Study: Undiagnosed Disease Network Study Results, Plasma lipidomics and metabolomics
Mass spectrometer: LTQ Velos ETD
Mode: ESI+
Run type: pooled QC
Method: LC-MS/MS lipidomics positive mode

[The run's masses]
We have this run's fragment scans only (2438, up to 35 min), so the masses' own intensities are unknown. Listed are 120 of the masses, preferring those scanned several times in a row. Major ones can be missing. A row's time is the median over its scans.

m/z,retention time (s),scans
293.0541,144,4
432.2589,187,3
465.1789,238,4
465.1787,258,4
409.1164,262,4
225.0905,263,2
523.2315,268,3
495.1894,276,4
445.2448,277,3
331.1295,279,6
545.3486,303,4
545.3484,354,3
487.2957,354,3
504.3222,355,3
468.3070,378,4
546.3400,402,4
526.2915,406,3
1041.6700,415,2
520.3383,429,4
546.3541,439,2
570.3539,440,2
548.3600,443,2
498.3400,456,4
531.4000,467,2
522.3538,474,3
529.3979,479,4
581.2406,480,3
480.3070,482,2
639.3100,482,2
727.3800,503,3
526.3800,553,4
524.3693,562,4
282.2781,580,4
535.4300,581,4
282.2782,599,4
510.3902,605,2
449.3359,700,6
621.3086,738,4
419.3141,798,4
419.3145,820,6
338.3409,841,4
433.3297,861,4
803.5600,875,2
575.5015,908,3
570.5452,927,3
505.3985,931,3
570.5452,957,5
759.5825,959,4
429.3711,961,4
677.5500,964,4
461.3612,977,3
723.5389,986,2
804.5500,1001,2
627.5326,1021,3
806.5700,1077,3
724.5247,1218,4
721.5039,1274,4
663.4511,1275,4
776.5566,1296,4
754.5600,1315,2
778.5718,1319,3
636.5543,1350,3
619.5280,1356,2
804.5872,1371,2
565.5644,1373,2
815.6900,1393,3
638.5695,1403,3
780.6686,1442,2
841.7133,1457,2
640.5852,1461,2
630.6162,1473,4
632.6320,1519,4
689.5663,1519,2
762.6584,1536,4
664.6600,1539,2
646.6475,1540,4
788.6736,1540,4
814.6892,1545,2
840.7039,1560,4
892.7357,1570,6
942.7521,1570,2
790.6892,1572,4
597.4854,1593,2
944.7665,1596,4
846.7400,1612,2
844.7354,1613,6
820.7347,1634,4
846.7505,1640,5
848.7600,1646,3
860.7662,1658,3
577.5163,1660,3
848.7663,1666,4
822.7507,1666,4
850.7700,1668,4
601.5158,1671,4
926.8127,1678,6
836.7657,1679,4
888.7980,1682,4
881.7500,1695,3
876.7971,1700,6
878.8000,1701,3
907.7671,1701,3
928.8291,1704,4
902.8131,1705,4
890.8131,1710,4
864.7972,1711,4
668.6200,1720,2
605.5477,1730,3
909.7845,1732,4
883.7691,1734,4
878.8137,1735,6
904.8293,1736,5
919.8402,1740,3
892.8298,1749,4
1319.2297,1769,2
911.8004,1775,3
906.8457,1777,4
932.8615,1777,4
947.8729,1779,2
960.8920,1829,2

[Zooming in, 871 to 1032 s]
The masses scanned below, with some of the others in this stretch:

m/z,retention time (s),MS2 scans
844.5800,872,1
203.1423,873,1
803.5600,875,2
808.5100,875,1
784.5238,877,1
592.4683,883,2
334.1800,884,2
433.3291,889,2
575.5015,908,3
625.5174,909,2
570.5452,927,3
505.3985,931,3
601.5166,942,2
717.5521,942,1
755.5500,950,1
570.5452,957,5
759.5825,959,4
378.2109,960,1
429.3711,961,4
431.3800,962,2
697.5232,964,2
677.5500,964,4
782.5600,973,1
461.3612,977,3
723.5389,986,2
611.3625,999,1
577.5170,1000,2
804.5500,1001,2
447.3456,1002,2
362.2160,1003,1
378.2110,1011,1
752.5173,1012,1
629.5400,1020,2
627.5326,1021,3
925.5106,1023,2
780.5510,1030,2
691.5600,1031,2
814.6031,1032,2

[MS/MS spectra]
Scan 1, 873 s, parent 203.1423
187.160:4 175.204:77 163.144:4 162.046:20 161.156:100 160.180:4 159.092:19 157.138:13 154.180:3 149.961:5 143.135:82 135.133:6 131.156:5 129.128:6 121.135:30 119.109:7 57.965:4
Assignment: Losses from the precursor: CH2O2 to 157.138. Low-mass fragments fit 159.092 C10H11N2+.

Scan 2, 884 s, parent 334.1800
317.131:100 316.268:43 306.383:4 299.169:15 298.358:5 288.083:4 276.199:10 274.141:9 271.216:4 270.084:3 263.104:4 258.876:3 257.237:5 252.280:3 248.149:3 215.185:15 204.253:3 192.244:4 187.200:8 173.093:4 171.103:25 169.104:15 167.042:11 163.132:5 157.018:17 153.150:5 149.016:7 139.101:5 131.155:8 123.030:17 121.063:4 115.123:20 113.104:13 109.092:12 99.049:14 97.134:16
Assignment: Low-mass fragments fit 163.132 C8H19O3+, 115.123 C6H15N2+.

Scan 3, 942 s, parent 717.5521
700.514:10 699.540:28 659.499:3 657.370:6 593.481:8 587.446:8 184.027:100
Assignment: A weak lead: SM 34:2;O3, C39H77N2O7P, [M+H]+. This scan alone may not settle the call. Confidence 0.67.
Peak formulas, by exact mass:
  699.540 C39H76N2O6P+ (loss of H2O)

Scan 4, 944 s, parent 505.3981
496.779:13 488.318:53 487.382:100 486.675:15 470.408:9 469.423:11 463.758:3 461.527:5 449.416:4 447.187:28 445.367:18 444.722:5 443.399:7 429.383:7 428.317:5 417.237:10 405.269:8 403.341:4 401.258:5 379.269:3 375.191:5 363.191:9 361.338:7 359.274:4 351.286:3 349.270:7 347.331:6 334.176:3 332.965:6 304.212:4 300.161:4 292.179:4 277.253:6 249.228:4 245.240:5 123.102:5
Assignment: Tentative composition C30H53N2O4+.

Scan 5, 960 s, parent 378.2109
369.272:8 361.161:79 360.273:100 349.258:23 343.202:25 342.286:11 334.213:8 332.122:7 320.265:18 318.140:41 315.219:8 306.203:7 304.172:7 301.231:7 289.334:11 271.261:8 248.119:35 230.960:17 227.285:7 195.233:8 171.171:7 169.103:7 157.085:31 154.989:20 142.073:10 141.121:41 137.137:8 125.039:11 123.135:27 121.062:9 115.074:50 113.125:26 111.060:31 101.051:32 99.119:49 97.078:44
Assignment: Tentative composition C17H32NO8+. This scan alone may not settle the call. Some main peaks are unassigned, so the spectrum may be mixed.

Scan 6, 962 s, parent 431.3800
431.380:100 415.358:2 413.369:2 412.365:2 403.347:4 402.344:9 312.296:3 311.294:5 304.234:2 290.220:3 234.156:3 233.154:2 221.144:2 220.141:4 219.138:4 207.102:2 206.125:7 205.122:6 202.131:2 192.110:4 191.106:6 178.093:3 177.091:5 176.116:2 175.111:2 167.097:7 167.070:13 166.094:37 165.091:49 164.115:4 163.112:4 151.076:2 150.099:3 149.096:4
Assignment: Low-mass fragments fit 167.070 C9H11O3+, 165.091 C10H13O2+, 163.112 C11H15O+, 149.096 C10H13O+.

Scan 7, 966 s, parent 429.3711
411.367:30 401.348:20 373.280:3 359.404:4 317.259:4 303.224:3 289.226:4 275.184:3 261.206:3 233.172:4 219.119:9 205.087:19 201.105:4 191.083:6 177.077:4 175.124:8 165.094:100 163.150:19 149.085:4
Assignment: Tentative composition C29H49O2+. Some main peaks are unassigned, so the spectrum may be mixed.

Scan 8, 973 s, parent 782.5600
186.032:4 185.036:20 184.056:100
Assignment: Tentative composition C44H79NO8P+. What was isolated is the M+2 isotope of that ion.

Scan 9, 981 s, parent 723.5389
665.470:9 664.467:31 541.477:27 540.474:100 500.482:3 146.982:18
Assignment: A weak lead: SM 34:2;O2, C39H77N2O6P, [M+Na]+. Confidence 0.53.
Peak formulas, by exact mass:
  146.982 C2H5NaO4P+
  664.467 C36H68NNaO6P+ (loss of C3H9N)

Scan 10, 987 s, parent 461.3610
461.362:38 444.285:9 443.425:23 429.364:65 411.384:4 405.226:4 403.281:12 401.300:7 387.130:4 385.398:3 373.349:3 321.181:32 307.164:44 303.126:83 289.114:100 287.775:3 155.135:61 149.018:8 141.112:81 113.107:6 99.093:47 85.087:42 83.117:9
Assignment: The ion is C29H49O4+. This scan alone may not settle the call. Some main peaks are unassigned, so the spectrum may be mixed.

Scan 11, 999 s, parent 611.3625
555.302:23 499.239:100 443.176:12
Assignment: Tentative composition C40H52O3P+. Confidence 0.66. Likely class: Benzene and substituted derivatives.
Ranked candidates for C40H51O3P [M+H]+:
  0.10 CC(C)(C)c1ccc(OP(Oc2ccc(-c3ccccc3)cc2)Oc2ccc(C(C)(C)C)cc2C(C)(C)C)c(C(C)(C)C)c1 (in silico)
  0.90 none of these
Peak formulas, by exact mass:
  443.176 C28H28O3P+
  499.239 C32H36O3P+
  555.302 C36H44O3P+ (loss of C4H8)

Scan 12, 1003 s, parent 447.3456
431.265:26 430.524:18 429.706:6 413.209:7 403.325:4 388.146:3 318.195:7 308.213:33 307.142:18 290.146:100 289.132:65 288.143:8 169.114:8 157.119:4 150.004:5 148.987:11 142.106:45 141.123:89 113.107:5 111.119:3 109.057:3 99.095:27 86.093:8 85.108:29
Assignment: Tentative composition C28H47O4+. This scan alone may not settle the call. Some main peaks are unassigned, so the spectrum may be mixed.

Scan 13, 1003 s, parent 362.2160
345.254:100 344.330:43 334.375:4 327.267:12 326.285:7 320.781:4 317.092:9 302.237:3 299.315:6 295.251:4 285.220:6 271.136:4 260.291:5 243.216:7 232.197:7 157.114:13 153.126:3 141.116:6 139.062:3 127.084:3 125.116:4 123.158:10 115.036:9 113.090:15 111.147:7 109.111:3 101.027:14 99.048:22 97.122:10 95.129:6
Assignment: The ion is C17H32NO7+. This scan alone may not settle the call.

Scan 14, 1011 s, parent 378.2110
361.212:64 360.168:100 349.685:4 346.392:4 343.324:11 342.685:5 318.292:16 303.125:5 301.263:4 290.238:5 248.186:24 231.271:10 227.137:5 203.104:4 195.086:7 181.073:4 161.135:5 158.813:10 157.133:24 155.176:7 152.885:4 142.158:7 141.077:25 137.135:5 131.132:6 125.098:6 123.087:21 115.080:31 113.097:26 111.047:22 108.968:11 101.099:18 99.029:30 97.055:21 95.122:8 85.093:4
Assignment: Low-mass fragments fit 157.133 C8H17N2O+, 141.077 C5H9N4O+.

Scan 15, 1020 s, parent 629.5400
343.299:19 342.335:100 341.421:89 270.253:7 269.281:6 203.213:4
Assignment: Tentative composition C41H71O4+. What was isolated is the M+2 isotope of that ion.

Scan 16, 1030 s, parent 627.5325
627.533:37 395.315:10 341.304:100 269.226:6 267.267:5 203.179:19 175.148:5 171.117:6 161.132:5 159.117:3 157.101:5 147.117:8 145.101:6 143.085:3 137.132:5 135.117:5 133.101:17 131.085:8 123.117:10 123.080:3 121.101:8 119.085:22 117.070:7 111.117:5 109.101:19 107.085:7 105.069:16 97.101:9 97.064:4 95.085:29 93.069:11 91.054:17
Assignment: Tentative composition C41H71O4+.
Peak formulas, by exact mass:
  91.054 C7H7+
  93.069 C7H9+
  95.085 C7H11+
  97.101 C7H13+
  105.069 C8H9+
  107.085 C8H11+
  109.101 C8H13+
  111.117 C8H15+
  117.070 C9H9+
  119.085 C9H11+
  121.101 C9H13+
  123.117 C9H15+
  131.085 C10H11+
  133.101 C10H13+
  135.117 C10H15+
  137.132 C10H17+
  145.101 C11H13+
  147.117 C11H15+
  157.101 C12H13+
  161.132 C12H17+
  171.117 C13H15+
  175.148 C13H19+
  203.179 C15H23+
  267.267 C18H35O+
  269.226 C20H29+
  341.304 C21H41O3+
  395.315 C24H43O4+
  627.533 C41H71O4+ (precursor)

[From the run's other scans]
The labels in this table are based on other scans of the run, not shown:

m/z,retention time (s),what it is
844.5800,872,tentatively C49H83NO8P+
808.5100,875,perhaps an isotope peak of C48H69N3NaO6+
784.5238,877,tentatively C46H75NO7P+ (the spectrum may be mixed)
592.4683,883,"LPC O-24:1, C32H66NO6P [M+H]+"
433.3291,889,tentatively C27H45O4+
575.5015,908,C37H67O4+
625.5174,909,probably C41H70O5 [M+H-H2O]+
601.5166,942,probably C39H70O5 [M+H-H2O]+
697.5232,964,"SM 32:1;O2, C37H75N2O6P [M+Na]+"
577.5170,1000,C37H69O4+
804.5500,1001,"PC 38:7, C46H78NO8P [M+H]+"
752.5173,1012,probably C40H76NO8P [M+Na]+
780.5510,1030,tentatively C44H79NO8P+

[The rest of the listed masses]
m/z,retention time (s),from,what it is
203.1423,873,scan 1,unknown
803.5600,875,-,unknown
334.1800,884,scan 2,unknown
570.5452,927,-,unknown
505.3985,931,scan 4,tentatively C30H53N2O4+
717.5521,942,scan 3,"tentatively SM 34:2;O3, C39H77N2O7P [M+H]+"
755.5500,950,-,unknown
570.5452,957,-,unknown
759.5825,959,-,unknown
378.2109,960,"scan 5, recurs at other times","tentatively C17H32NO8+ (the spectrum may be mixed) (perhaps background, or a peak's tail)"
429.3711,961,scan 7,tentatively C29H49O2+ (the spectrum may be mixed)
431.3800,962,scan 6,unknown
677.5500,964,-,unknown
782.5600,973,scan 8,perhaps an isotope peak of C44H79NO8P+
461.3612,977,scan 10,probably C29H49O4+ (the spectrum may be mixed)
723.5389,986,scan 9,"tentatively SM 34:2;O2, C39H77N2O6P [M+Na]+"
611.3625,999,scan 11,tentatively C40H52O3P+
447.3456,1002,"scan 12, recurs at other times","tentatively C28H47O4+ (the spectrum may be mixed) (perhaps background, or a peak's tail)"
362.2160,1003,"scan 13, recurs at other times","probably C17H32NO7+ (perhaps background, or a peak's tail)"
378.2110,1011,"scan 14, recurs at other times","unknown (perhaps background, or a peak's tail)"
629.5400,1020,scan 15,perhaps an isotope peak of C41H71O4+
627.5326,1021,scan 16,tentatively C41H71O4+
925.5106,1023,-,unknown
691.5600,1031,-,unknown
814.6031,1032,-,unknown